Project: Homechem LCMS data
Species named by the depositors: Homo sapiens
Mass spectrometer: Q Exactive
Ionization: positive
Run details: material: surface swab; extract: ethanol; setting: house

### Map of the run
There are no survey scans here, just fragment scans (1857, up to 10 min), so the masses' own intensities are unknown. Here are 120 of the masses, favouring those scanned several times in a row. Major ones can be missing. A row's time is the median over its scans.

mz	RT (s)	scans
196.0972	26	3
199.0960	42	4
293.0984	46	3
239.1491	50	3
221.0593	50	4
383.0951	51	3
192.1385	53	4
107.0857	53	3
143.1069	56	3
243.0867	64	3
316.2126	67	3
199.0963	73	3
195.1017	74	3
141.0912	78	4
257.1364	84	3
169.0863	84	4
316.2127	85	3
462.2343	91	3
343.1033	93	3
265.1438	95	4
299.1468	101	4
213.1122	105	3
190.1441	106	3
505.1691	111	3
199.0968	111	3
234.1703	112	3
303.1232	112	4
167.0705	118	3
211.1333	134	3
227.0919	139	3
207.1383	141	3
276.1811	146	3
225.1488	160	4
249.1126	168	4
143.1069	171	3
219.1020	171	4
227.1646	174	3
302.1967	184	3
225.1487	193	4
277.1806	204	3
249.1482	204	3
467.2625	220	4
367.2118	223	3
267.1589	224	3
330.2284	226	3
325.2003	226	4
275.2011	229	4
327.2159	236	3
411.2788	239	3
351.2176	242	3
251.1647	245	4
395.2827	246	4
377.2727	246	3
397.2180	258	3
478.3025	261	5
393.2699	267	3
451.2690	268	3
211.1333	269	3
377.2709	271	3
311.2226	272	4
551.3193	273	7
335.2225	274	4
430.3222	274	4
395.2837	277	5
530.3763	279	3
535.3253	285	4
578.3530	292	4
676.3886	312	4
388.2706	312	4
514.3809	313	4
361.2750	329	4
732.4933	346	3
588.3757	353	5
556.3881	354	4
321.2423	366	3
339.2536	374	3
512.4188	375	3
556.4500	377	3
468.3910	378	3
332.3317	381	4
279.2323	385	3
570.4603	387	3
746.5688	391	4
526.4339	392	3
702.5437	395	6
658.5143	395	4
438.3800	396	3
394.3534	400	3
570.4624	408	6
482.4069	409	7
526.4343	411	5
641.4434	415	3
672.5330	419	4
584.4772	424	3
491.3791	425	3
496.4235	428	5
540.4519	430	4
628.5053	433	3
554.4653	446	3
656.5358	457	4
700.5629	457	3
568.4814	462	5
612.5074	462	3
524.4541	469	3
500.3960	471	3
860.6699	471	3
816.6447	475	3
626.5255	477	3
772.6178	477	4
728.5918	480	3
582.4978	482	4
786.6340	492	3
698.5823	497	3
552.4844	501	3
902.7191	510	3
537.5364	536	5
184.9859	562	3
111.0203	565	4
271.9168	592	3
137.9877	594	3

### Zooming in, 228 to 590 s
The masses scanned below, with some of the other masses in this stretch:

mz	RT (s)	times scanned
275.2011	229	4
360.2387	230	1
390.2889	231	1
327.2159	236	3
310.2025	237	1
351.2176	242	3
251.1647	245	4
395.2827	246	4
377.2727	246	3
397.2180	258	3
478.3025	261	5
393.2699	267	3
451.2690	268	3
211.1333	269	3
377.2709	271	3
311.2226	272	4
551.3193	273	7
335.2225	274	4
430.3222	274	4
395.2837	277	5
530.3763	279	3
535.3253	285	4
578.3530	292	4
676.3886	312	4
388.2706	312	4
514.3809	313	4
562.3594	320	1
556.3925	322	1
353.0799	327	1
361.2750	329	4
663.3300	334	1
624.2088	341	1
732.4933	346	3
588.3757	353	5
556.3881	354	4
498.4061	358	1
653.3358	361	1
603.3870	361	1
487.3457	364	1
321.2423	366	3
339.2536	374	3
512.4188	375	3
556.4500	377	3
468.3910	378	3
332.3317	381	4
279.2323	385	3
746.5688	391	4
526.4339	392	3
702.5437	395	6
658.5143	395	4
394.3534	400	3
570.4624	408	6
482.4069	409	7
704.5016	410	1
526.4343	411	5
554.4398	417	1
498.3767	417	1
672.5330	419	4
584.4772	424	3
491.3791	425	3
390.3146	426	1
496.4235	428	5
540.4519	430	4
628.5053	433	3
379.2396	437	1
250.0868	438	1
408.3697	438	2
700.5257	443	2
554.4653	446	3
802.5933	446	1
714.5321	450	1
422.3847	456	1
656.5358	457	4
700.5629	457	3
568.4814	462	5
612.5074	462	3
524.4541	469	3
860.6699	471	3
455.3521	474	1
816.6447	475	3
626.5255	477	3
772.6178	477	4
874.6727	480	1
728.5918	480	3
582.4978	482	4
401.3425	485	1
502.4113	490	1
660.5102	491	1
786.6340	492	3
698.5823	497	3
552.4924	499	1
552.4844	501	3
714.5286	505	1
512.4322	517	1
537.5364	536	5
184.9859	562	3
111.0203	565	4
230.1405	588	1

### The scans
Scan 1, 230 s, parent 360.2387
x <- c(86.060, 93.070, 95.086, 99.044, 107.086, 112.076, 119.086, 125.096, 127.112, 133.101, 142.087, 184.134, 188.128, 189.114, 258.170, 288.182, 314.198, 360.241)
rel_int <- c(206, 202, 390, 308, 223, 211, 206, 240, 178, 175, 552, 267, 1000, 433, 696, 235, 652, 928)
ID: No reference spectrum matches. Ranked ion formulas (unconfirmed): C18H34NO6+, score 0.89. Assuming C18H34NO6+: peaks explained: 314.198 C16H28NO5+, 288.182 C14H26NO5+, 258.170 C13H24NO4+, 188.128 C9H18NO3+, 184.134 C10H18NO2+, 142.087 C7H12NO2+, 133.101 C10H13+, 127.112 C8H15O+, 119.086 C9H11+, 112.076 C6H10NO+, 107.086 C8H11+, 99.044 C5H7O2+, 95.086 C7H11+, 93.070 C7H9+, 86.060 C4H8NO+.

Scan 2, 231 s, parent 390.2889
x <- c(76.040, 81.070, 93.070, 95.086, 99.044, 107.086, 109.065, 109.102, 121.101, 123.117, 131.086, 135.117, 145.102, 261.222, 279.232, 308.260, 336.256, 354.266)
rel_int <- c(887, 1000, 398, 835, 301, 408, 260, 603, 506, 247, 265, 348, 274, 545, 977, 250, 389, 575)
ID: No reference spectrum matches. No confident formula. Small ions: 145.102 C11H13+, 135.117 C10H15+, 131.086 C10H11+, 123.117 C9H15+, 109.102 C8H13+, 109.065 C7H9O+, 107.086 C8H11+, 99.044 C5H7O2+, 95.086 C7H11+, 93.070 C7H9+, 81.070 C6H9+, 76.040 C2H6NO2+.

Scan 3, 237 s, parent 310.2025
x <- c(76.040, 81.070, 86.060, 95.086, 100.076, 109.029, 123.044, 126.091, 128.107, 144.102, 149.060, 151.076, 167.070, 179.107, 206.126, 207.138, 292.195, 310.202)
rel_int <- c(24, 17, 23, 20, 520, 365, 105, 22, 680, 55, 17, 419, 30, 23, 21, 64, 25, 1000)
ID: [M+H]+ of C17H27NO4; a weak lead is 4-[3-(4-butoxyphenoxy)propyl]-4-oxidomorpholin-4-ium, CCCCOc1ccc(OCCC[N+]2([O-])CCOCC2)cc1 or something close to it. Confidence 0.51.
Peak assignments:
  310.202 precursor
  207.138 C13H19O2+ (C4H9NO2 lost)
  167.070 C9H11O3+ (C8H17NO lost)
  151.076 C9H11O2+ (C8H17NO2 lost)
  144.102 C7H14NO2+ (C10H14O2 lost)
  128.107 C7H14NO+ (C10H14O3 lost)
  123.044 C7H7O2+ (C10H21NO2 lost)
  109.029 C6H5O2+
  100.076 C5H10NO+
Ranked candidates for C17H27NO4 [M+H]+:
  4-[3-(4-butoxyphenoxy)propyl]-4-oxidomorpholin-4-ium, CCCCOc1ccc(OCCC[N+]2([O-])CCOCC2)cc1 35%
  other 65%

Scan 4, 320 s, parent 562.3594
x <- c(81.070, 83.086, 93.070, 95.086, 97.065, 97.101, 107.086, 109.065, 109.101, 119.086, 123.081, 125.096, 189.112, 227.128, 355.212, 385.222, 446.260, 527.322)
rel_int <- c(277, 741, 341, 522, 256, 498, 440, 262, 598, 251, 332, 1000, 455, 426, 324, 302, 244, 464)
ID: C28H52NO10+; most likely C28H48O10 as [M+NH4]+. No structure assigned. This scan alone may not settle the call. Confidence 0.75.
Peak assignments:
  527.322 C28H47O9+ (H2O + NH3 lost)
  385.222 C20H33O7+ (C8H19NO3 lost)
  355.212 C19H31O6+
  227.128 C12H19O4+
  189.112 C9H17O4+
  119.086 C9H11+
  109.101 C8H13+
  109.065 C7H9O+
  107.086 C8H11+
  97.101 C7H13+
  97.065 C6H9O+
  95.086 C7H11+
  93.070 C7H9+
  83.086 C6H11+
  81.070 C6H9+

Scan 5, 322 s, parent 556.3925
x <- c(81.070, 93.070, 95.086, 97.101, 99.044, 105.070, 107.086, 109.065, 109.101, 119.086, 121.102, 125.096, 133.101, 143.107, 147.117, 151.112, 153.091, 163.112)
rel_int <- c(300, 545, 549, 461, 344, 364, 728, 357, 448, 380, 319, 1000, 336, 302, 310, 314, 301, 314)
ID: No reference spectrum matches. Ranked ion formulas (unconfirmed): C34H55NO3P+, score 0.15. Small ions: 163.112 C11H15O+, 151.112 C10H15O+, 147.117 C11H15+, 143.107 C8H15O2+, 133.101 C10H13+, 119.086 C9H11+, 109.101 C8H13+, 109.065 C7H9O+, 107.086 C8H11+, 105.070 C8H9+, 99.044 C5H7O2+, 97.101 C7H13+, 95.086 C7H11+, 93.070 C7H9+, 81.070 C6H9+.

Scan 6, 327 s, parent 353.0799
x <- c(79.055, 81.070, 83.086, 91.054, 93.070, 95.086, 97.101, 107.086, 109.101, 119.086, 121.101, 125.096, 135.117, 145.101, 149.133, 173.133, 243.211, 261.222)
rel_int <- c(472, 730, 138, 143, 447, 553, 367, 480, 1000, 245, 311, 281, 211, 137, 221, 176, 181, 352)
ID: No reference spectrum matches. No confident formula. Small ions: 173.133 C13H17+, 149.133 C11H17+, 145.101 C11H13+, 135.117 C10H15+, 119.086 C9H11+, 109.101 C8H13+, 107.086 C8H11+, 97.101 C7H13+, 95.086 C7H11+, 93.070 C7H9+, 91.054 C7H7+, 83.086 C6H11+, 81.070 C6H9+, 79.055 C6H7+.

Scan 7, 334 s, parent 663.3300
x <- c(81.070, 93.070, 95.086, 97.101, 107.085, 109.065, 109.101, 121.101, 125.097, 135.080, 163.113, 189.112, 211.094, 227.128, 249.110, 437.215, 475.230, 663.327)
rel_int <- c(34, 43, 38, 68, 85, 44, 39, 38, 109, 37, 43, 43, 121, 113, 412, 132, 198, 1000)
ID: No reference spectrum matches. No confident formula. Small ions: 163.113 C11H15O+, 109.101 C8H13+, 109.065 C7H9O+, 107.085 C8H11+, 97.101 C7H13+, 95.086 C7H11+, 93.070 C7H9+, 81.070 C6H9+.

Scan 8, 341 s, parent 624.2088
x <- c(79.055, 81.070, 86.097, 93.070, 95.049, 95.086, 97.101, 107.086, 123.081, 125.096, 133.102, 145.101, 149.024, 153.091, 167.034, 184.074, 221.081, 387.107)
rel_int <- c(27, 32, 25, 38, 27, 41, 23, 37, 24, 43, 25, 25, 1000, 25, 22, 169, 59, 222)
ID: Best ion formula, uncertain: C32H34NO12+. Confidence 0.63.
Peak assignments:
  387.107 C20H19O8+
  221.081 C12H13O4+
  149.024 C8H5O3+
  95.086 C7H11+
Ranked candidates for C32H30O12 [M+NH4]+:
  O=C(O)c1ccc(C(=O)OCCCCOC(=O)c2ccc(C(=O)OCCCCOC(=O)c3ccc(C(=O)O)cc3)cc2)cc1 15%
  other 85%

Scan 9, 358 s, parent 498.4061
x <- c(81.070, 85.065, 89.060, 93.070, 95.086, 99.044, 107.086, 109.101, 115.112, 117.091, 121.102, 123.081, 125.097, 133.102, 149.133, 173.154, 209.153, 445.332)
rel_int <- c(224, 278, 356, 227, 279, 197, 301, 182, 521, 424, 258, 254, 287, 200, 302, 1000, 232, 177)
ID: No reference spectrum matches. No confident formula. Small ions: 173.154 C10H21O2+, 149.133 C11H17+, 133.102 C10H13+, 117.091 C6H13O2+, 115.112 C7H15O+, 109.101 C8H13+, 107.086 C8H11+, 99.044 C5H7O2+, 95.086 C7H11+, 93.070 C7H9+, 89.060 C4H9O2+, 85.065 C5H9O+, 81.070 C6H9+. Commonly read as 89.060 (polyethylene glycol unit), though other structures fit.

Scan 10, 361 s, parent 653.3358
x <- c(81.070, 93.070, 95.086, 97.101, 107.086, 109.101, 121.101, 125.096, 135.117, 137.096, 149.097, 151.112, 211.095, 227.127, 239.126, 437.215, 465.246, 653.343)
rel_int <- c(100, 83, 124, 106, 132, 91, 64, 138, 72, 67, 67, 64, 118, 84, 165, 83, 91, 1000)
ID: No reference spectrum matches. No confident formula. Small ions: 151.112 C10H15O+, 149.097 C10H13O+, 137.096 C9H13O+, 135.117 C10H15+, 109.101 C8H13+, 107.086 C8H11+, 97.101 C7H13+, 95.086 C7H11+, 93.070 C7H9+, 81.070 C6H9+.

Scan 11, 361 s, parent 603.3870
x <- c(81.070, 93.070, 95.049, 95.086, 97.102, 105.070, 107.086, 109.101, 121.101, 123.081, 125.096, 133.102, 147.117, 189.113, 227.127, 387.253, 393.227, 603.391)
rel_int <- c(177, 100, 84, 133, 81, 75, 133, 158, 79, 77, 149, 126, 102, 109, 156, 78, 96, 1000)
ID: Ion formula C35H55O8+; adduct and structure open. This scan alone may not settle the call. Confidence 0.91.
Peak assignments:
  603.391 precursor
  393.227 C22H33O6+
  387.253 C24H35O4+
  227.127 C12H19O4+
  189.113 C9H17O4+
  147.117 C11H15+
  133.102 C10H13+
  109.101 C8H13+
  107.086 C8H11+
  105.070 C8H9+
  97.102 C7H13+
  95.086 C7H11+
  95.049 C6H7O+
  93.070 C7H9+
  81.070 C6H9+

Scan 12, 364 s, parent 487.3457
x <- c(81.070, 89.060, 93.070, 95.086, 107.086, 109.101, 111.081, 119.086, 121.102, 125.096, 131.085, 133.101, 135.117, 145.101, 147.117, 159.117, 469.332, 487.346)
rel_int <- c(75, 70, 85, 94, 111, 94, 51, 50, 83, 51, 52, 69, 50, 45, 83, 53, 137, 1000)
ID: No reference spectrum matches. No confident formula. Small ions: 159.117 C12H15+, 147.117 C11H15+, 145.101 C11H13+, 135.117 C10H15+, 133.101 C10H13+, 131.085 C10H11+, 119.086 C9H11+, 111.081 C7H11O+, 109.101 C8H13+, 107.086 C8H11+, 95.086 C7H11+, 93.070 C7H9+, 89.060 C4H9O2+, 81.070 C6H9+. Commonly read as 89.060 (polyethylene glycol unit), though other structures fit.

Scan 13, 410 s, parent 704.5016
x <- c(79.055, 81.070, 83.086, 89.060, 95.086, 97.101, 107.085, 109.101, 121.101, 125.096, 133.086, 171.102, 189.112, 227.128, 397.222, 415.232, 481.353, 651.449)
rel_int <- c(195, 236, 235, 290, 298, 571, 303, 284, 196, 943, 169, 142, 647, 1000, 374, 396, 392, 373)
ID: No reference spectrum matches. No confident formula. Small ions: 171.102 C9H15O3+, 133.086 C6H13O3+, 109.101 C8H13+, 107.085 C8H11+, 97.101 C7H13+, 95.086 C7H11+, 89.060 C4H9O2+, 83.086 C6H11+, 81.070 C6H9+, 79.055 C6H7+. Commonly read as 133.086 (polyethylene glycol unit), 89.060 (polyethylene glycol unit), though other structures fit.

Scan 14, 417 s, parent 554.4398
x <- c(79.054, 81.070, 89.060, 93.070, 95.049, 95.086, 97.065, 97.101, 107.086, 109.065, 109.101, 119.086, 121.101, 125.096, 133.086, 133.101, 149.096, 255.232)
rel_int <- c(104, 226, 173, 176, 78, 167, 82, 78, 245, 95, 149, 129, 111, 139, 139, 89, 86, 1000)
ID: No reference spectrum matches. No confident formula. Small ions: 149.096 C10H13O+, 133.101 C10H13+, 133.086 C6H13O3+, 119.086 C9H11+, 109.101 C8H13+, 109.065 C7H9O+, 107.086 C8H11+, 97.101 C7H13+, 97.065 C6H9O+, 95.086 C7H11+, 95.049 C6H7O+, 93.070 C7H9+, 89.060 C4H9O2+, 81.070 C6H9+, 79.054 C6H7+. Commonly read as 89.060 (polyethylene glycol unit), though other structures fit.

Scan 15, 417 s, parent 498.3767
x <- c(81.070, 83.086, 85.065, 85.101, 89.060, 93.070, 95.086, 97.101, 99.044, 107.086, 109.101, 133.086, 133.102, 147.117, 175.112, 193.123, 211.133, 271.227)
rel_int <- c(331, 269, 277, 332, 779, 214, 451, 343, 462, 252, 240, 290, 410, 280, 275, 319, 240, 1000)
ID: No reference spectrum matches. No confident formula. Small ions: 147.117 C11H15+, 133.102 C10H13+, 133.086 C6H13O3+, 109.101 C8H13+, 107.086 C8H11+, 99.044 C5H7O2+, 97.101 C7H13+, 95.086 C7H11+, 93.070 C7H9+, 89.060 C4H9O2+, 85.101 C6H13+, 85.065 C5H9O+, 83.086 C6H11+, 81.070 C6H9+. Commonly read as 133.086 (polyethylene glycol unit), 89.060 (polyethylene glycol unit), though other structures fit.

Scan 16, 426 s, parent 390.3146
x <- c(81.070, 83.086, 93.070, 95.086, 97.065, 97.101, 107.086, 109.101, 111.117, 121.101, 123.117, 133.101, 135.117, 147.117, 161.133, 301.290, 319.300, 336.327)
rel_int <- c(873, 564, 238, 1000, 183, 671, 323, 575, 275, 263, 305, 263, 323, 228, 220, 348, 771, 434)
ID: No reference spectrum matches. Ranked ion formulas (unconfirmed): C21H45NO3P+, score 0.09. Small ions: 161.133 C12H17+, 147.117 C11H15+, 135.117 C10H15+, 133.101 C10H13+, 123.117 C9H15+, 111.117 C8H15+, 109.101 C8H13+, 107.086 C8H11+, 97.101 C7H13+, 97.065 C6H9O+, 95.086 C7H11+, 93.070 C7H9+, 83.086 C6H11+, 81.070 C6H9+.

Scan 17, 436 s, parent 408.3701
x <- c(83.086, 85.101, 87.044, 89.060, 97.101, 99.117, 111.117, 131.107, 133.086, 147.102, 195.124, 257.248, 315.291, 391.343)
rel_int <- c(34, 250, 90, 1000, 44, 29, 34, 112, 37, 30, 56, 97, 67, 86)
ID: C22H50NO5+; most likely C22H46O5 as [M+NH4]+. No structure assigned. Confidence 0.99. Class: Organooxygen compounds.
Peak assignments:
  391.343 C22H47O5+ (NH3 lost)
  315.291 C19H39O3+
  195.124 C8H19O5+
  131.107 C7H15O2+
  97.101 C7H13+
  87.044 C4H7O2+
  85.101 C6H13+
Ranked candidates for C22H46O5 [M+NH4]+:
  CCCCCCCCCCCCOCCOCCOCC(C)OCC(C)O (in silico) 5%
  2-[2-[2-(2-tetradecoxyethoxy)ethoxy]ethoxy]ethanol, CCCCCCCCCCCCCCOCCOCCOCCOCCO 5%
  other 90%

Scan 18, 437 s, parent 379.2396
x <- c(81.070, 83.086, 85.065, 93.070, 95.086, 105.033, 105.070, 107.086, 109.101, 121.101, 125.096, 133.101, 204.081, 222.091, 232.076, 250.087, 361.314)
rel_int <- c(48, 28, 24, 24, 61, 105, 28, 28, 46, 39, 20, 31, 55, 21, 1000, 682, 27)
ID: [M+NH4]+ of C24H27NO2. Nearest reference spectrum Octocrylene, c1ccc(C(=C(C#N)C(=O)OCC(CC)CCCC)c2ccccc2)cc1; the fit is partial, so an isomer is as likely.
Peak assignments:
  250.087 C16H12NO2+ (C8H19N lost)
  222.091 C15H12NO+ (C9H19NO lost)
  204.081 C15H10N+ (C9H21NO2 lost)
  105.033 C7H5O+

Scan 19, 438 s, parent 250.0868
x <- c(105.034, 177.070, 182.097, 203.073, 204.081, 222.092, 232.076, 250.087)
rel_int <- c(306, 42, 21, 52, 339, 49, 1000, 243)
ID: Ion formula C16H12NO2+; adduct and structure open. Confidence 1.00.
Peak assignments:
  250.087 precursor
  232.076 C16H10NO+ (H2O lost)
  222.092 C15H12NO+ (CO lost)
  204.081 C15H10N+ (CH2O2 lost)
  177.070 C14H9+ (C2H3NO2 lost)
  105.034 C7H5O+ (C9H7NO lost)

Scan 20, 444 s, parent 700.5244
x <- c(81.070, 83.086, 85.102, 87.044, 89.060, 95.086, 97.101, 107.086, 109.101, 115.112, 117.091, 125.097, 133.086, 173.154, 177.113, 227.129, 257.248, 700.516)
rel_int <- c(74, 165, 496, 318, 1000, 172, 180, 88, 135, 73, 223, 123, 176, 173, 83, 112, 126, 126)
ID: C35H74NO12+; most likely C35H70O12 as [M+NH4]+. No structure assigned. This scan alone may not settle the call. Confidence 0.75.
Peak assignments:
  700.516 precursor
  257.248 C16H33O2+
  227.129 C12H19O4+
  177.113 C8H17O4+
  173.154 C10H21O2+
  133.086 C6H13O3+
  117.091 C6H13O2+
  115.112 C7H15O+
  109.101 C8H13+
  107.086 C8H11+
  97.101 C7H13+
  95.086 C7H11+
  89.060 C4H9O2+
  87.044 C4H7O2+
  85.102 C6H13+
  83.086 C6H11+
  81.070 C6H9+

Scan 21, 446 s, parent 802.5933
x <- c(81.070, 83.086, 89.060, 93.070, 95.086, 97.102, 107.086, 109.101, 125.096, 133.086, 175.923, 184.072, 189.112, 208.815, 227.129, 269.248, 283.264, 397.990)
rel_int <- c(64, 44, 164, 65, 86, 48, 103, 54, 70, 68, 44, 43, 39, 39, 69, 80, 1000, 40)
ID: [M+NH4]+ of C40H80O14; a weak lead is CCCCCCCCCCCCCCCC(=O)OCCOCCOCCOCCOCCOCCOCCOCCOCCOCCOCCOCCO or something close to it. This scan alone may not settle the call. Confidence 0.53.
Peak assignments:
  283.264 C18H35O2+
  269.248 C17H33O2+
  133.086 C6H13O3+
  109.101 C8H13+
  107.086 C8H11+
  97.102 C7H13+
  95.086 C7H11+
  93.070 C7H9+
  89.060 C4H9O2+
  83.086 C6H11+
  81.070 C6H9+

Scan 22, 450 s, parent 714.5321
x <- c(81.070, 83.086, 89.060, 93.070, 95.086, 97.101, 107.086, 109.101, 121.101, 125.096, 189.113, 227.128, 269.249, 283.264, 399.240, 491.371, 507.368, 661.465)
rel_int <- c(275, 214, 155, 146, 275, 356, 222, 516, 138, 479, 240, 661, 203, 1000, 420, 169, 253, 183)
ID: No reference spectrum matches. Ranked ion formulas (unconfirmed): C43H72NO7+, score 0.77. If right, neutral C43H71NO7, [M+H]+. Assuming C43H72NO7+: assigned product ions: 507.368 C30H51O6+, 399.240 C21H35O7+, 283.264 C18H35O2+, 227.128 C12H19O4+, 189.113 C9H17O4+, 109.101 C8H13+, 107.086 C8H11+, 97.101 C7H13+, 95.086 C7H11+, 93.070 C7H9+, 83.086 C6H11+, 81.070 C6H9+.

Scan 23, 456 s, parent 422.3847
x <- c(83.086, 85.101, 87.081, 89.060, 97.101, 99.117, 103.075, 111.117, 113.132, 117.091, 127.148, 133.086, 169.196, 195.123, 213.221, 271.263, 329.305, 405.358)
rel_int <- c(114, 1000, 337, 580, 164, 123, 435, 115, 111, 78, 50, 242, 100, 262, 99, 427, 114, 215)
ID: C23H52NO5+; most likely C23H48O5 as [M+NH4]+. No structure assigned. Confidence 0.95.
Peak assignments:
  405.358 C23H49O5+ (NH3 lost)
  329.305 C20H41O3+
  213.221 C14H29O+
  195.123 C8H19O5+
  169.196 C12H25+
  127.148 C9H19+
  117.091 C6H13O2+
  113.132 C8H17+
  111.117 C8H15+
  103.075 C5H11O2+
  99.117 C7H15+
  97.101 C7H13+
  87.081 C5H11O+
  85.101 C6H13+
  83.086 C6H11+
Ranked candidates for C23H48O5 [M+NH4]+:
  CCCCCCCCCCCCOCCOCC(C)OCC(C)OCC(C)O (in silico) 17%
  other 83%

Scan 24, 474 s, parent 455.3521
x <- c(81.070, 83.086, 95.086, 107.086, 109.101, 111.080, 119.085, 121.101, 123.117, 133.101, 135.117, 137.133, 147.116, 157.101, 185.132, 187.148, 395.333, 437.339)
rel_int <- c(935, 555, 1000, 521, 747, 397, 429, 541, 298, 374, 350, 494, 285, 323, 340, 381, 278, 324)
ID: C30H47O3+; most likely C30H46O3 as [M+H]+. No structure assigned. Confidence 0.84.
Peak assignments:
  187.148 C14H19+
  185.132 C14H17+
  157.101 C12H13+
  147.116 C11H15+
  137.133 C10H17+
  135.117 C10H15+
  133.101 C10H13+
  123.117 C9H15+
  119.085 C9H11+
  111.080 C7H11O+
  109.101 C8H13+
  107.086 C8H11+
  95.086 C7H11+
  83.086 C6H11+
  81.070 C6H9+

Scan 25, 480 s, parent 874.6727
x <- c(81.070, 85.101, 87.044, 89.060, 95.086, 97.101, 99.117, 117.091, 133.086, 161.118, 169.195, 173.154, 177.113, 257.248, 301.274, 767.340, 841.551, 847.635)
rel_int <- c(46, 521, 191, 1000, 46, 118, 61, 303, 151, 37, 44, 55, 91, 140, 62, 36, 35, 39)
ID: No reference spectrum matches. No confident formula. Small ions: 173.154 C10H21O2+, 117.091 C6H13O2+, 99.117 C7H15+, 97.101 C7H13+, 89.060 C4H9O2+, 87.044 C4H7O2+, 85.101 C6H13+. Commonly read as 89.060 (polyethylene glycol unit), though other structures fit.

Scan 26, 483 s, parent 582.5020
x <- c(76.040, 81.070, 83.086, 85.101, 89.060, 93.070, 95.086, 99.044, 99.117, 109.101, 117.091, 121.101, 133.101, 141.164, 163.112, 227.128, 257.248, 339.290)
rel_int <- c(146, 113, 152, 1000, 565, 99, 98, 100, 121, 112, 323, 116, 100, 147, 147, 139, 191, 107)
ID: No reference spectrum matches. Ranked ion formulas (unconfirmed): C35H69NO3P+, score 0.40. Small ions: 163.112 C11H15O+, 141.164 C10H21+, 133.101 C10H13+, 117.091 C6H13O2+, 109.101 C8H13+, 99.117 C7H15+, 99.044 C5H7O2+, 95.086 C7H11+, 93.070 C7H9+, 89.060 C4H9O2+, 85.101 C6H13+, 83.086 C6H11+, 81.070 C6H9+, 76.040 C2H6NO2+. Commonly read as 89.060 (polyethylene glycol unit), though other structures fit.

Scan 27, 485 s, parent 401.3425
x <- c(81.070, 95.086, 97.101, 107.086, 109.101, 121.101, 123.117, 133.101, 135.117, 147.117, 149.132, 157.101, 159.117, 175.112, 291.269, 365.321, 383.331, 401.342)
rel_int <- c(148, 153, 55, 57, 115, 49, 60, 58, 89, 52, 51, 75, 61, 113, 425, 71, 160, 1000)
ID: C27H45O2+; most likely C27H44O2 as [M+H]+. No structure assigned. Confidence 0.90.
Peak assignments:
  401.342 precursor
  383.331 C27H43O+ (H2O lost)
  365.321 C27H41+ (2 H2O lost)
  291.269 C20H35O+ (C7H10O lost)
  175.112 C12H15O+
  159.117 C12H15+
  157.101 C12H13+
  149.132 C11H17+
  147.117 C11H15+
  135.117 C10H15+
  133.101 C10H13+
  123.117 C9H15+
  109.101 C8H13+
  107.086 C8H11+
  97.101 C7H13+
  95.086 C7H11+
  81.070 C6H9+
Ranked candidates for C27H44O2 [M+H]+:
  7-Oxocholesterol, CC(C)CCCC(C)C1CCC2C3C(=O)C=C4CC(O)CCC4(C)C3CCC12C 37%
  CC(C)CCCC(C)C1CCC2C3C(=O)C=C4CCCC(O)C4(C)C3CCC12C 4%
  alfacalcidol, C=C1C(=CC=C2CCCC3(C)C2CCC3C(C)CCCC(C)C)CC(O)CC1O 4%
  CC(C)CCCC(C)C1CCC2C3C(C=O)=C4CC(O)CCC4(C)C3CCC12C 3%
  other 52%

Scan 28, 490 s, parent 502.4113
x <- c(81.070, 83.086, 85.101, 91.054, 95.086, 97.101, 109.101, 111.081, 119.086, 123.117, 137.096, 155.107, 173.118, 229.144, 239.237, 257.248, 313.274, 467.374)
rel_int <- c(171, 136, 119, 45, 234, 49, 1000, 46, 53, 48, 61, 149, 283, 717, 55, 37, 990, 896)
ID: Ion formula C28H56NO6+; adduct and structure open. Confidence 1.00. Class: Glycerolipids.
Peak assignments:
  467.374 C28H51O5+ (H2O + NH3 lost)
  313.274 C19H37O3+ (C9H19NO3 lost)
  239.237 C16H31O+
  229.144 C12H21O4+
  173.118 C9H17O3+
  155.107 C9H15O2+
  137.096 C9H13O+
  123.117 C9H15+
  119.086 C9H11+
  111.081 C7H11O+
  109.101 C8H13+
  97.101 C7H13+
  95.086 C7H11+
  91.054 C7H7+
  85.101 C6H13+
  83.086 C6H11+
  81.070 C6H9+

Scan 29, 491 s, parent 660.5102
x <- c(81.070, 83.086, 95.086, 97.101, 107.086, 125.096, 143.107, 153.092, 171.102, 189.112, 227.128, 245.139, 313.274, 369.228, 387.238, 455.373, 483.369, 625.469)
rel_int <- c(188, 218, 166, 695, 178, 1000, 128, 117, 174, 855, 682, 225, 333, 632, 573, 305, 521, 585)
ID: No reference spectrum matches. No confident formula. Small ions: 171.102 C9H15O3+, 153.092 C9H13O2+, 143.107 C8H15O2+, 107.086 C8H11+, 97.101 C7H13+, 95.086 C7H11+, 83.086 C6H11+, 81.070 C6H9+.

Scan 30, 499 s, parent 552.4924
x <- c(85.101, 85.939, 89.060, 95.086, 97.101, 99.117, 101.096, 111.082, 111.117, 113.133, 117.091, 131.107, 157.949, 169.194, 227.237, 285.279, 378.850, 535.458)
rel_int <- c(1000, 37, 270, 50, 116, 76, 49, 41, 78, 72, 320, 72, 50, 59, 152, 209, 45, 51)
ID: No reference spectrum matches. No confident formula. Small ions: 131.107 C7H15O2+, 117.091 C6H13O2+, 113.133 C8H17+, 111.117 C8H15+, 99.117 C7H15+, 97.101 C7H13+, 95.086 C7H11+, 89.060 C4H9O2+, 85.101 C6H13+. Commonly read as 89.060 (polyethylene glycol unit), though other structures fit.

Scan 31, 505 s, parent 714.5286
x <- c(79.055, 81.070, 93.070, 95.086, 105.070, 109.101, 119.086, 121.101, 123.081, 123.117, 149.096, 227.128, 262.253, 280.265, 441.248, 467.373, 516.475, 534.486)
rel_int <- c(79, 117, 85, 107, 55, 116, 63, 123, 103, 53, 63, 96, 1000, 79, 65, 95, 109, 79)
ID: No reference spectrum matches. No confident formula. Small ions: 149.096 C10H13O+, 123.117 C9H15+, 119.086 C9H11+, 109.101 C8H13+, 105.070 C8H9+, 95.086 C7H11+, 93.070 C7H9+, 81.070 C6H9+, 79.055 C6H7+.

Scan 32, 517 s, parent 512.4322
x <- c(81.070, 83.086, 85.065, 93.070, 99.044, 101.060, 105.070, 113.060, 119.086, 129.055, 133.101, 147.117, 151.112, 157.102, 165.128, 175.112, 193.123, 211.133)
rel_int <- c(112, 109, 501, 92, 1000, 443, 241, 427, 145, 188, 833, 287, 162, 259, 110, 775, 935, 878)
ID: Best ion formula, uncertain: C30H58NO5+. Confidence 0.78.
Peak assignments:
  211.133 C12H19O3+
  193.123 C12H17O2+
  175.112 C12H15O+
  165.128 C11H17O+
  157.102 C12H13+
  151.112 C10H15O+
  147.117 C11H15+
  133.101 C10H13+
  129.055 C6H9O3+
  119.086 C9H11+
  113.060 C6H9O2+
  105.070 C8H9+
  101.060 C5H9O2+
  99.044 C5H7O2+
  93.070 C7H9+
  85.065 C5H9O+
  83.086 C6H11+
  81.070 C6H9+

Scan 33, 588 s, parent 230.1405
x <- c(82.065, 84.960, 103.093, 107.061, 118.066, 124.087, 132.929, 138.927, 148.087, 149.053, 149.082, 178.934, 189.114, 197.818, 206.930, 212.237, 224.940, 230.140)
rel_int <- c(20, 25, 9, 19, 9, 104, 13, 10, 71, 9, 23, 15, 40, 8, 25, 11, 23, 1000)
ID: Ion formula C12H16N5+; adduct and structure open. This scan alone may not settle the call. Confidence 0.97.
Peak assignments:
  230.140 precursor
  189.114 C10H13N4+ (C2H3N lost)
  149.082 C7H9N4+ (C5H7N lost)
  148.087 C8H10N3+ (C4H6N2 lost)
  124.087 C6H10N3+ (C6H6N2 lost)
  118.066 C8H8N+ (C4H8N4 lost)
  107.061 C6H7N2+ (C6H9N3 lost)
  82.065 C5H8N+ (C7H8N4 lost)

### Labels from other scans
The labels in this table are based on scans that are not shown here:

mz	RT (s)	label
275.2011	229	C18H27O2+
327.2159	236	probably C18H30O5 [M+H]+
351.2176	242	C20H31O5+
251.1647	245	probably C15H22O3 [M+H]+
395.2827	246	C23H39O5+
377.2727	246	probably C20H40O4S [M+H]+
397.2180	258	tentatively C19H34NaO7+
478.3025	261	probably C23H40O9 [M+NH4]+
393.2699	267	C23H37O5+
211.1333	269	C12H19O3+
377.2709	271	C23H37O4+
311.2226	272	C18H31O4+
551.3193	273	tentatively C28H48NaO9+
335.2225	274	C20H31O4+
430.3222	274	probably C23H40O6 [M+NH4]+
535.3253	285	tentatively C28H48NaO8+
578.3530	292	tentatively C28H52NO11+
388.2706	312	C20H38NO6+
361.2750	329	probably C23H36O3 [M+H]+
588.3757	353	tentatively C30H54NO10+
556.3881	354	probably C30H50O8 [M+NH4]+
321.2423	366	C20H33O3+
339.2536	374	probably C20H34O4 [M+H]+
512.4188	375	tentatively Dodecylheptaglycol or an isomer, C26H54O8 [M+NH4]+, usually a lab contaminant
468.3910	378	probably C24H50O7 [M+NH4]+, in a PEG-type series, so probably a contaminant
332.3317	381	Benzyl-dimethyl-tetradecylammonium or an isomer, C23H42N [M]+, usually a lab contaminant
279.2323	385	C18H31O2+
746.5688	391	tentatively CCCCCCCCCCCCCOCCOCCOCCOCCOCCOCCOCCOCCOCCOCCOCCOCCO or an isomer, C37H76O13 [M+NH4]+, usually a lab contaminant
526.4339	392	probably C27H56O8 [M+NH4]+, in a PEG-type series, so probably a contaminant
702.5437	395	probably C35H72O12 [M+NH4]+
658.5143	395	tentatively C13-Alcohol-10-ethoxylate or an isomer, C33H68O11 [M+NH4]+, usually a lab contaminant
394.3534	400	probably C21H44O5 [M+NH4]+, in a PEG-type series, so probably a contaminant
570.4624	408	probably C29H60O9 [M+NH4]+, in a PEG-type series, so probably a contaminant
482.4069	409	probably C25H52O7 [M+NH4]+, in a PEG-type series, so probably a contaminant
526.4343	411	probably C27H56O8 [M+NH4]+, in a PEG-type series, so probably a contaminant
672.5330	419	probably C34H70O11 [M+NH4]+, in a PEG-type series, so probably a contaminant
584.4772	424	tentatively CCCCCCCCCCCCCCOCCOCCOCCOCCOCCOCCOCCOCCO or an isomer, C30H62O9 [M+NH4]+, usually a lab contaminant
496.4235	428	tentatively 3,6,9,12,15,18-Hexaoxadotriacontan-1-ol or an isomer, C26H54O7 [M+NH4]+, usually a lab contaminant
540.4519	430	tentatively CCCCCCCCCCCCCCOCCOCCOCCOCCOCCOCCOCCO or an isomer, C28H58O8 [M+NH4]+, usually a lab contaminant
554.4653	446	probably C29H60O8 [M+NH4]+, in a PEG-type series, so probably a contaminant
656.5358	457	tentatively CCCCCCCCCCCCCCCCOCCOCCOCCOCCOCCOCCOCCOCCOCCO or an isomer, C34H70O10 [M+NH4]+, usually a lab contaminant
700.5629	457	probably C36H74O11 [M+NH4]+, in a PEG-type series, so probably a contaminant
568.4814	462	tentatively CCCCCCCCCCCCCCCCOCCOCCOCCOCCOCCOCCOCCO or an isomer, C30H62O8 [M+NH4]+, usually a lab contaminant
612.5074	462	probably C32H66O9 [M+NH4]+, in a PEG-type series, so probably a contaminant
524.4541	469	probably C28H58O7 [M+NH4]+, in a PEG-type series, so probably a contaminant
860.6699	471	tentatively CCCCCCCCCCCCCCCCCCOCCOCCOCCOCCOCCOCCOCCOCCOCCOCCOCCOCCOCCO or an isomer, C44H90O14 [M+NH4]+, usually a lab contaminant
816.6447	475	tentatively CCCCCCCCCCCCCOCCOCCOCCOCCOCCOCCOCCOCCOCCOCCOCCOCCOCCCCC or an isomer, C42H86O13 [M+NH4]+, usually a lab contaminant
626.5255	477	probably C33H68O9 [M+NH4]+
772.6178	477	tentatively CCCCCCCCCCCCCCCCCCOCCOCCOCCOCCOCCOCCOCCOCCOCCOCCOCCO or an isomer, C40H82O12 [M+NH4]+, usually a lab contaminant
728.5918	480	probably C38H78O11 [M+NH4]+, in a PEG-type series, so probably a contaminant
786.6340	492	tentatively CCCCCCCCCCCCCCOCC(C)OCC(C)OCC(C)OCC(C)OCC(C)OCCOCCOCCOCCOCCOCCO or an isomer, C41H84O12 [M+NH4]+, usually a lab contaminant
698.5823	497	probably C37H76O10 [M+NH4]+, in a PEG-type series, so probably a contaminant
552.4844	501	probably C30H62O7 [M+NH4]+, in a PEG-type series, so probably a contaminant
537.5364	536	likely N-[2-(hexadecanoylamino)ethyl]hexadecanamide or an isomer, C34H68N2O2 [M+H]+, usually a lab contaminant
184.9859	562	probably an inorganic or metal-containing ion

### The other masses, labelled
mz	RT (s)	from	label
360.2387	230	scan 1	unlabelled
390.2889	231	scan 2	unlabelled
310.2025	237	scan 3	tentatively 4-[3-(4-butoxyphenoxy)propyl]-4-oxidomorpholin-4-ium or an isomer, C17H27NO4 [M+H]+
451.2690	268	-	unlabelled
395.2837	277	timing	probably [M+H-H2O]+ of the molecule that gives 430.3222 (C23H40O6)
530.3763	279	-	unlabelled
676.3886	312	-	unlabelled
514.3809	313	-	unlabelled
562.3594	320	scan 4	probably C28H48O10 [M+NH4]+
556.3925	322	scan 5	unlabelled
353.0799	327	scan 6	unlabelled
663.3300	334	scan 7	unlabelled
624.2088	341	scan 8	tentatively C32H34NO12+
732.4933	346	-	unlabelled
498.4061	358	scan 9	unlabelled
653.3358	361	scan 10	unlabelled
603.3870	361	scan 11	probably C35H55O8+
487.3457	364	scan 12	unlabelled
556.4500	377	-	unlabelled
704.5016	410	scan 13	unlabelled
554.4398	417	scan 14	unlabelled
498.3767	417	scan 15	unlabelled
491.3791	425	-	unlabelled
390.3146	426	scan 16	unlabelled
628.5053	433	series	likely an ethoxylated polymer, in a series 44.026 Da apart in neutral mass
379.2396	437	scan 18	tentatively Octocrylene or an isomer, C24H27NO2 [M+NH4]+, usually a lab contaminant
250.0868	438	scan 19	C16H12NO2+
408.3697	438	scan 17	probably C22H46O5 [M+NH4]+
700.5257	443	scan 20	probably C35H70O12 [M+NH4]+
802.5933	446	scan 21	tentatively CCCCCCCCCCCCCCCC(=O)OCCOCCOCCOCCOCCOCCOCCOCCOCCOCCOCCOCCO or an isomer, C40H80O14 [M+NH4]+, usually a lab contaminant
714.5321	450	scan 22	unlabelled
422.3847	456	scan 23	probably C23H48O5 [M+NH4]+, in a PEG-type series, so probably a contaminant
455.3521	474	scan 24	probably C30H46O3 [M+H]+
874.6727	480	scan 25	unlabelled
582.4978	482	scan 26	unlabelled
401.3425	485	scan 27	probably C27H44O2 [M+H]+
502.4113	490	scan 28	C28H56NO6+
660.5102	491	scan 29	unlabelled
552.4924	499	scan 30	unlabelled
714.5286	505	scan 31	unlabelled
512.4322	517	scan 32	tentatively C30H58NO5+
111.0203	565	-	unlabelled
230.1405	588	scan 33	probably C12H16N5+

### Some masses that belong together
- At 274 s, 2 masses probably come from one molecule, C23H40O6: 430.3222 [M+NH4]+ and 395.2837 [M+H-H2O]+.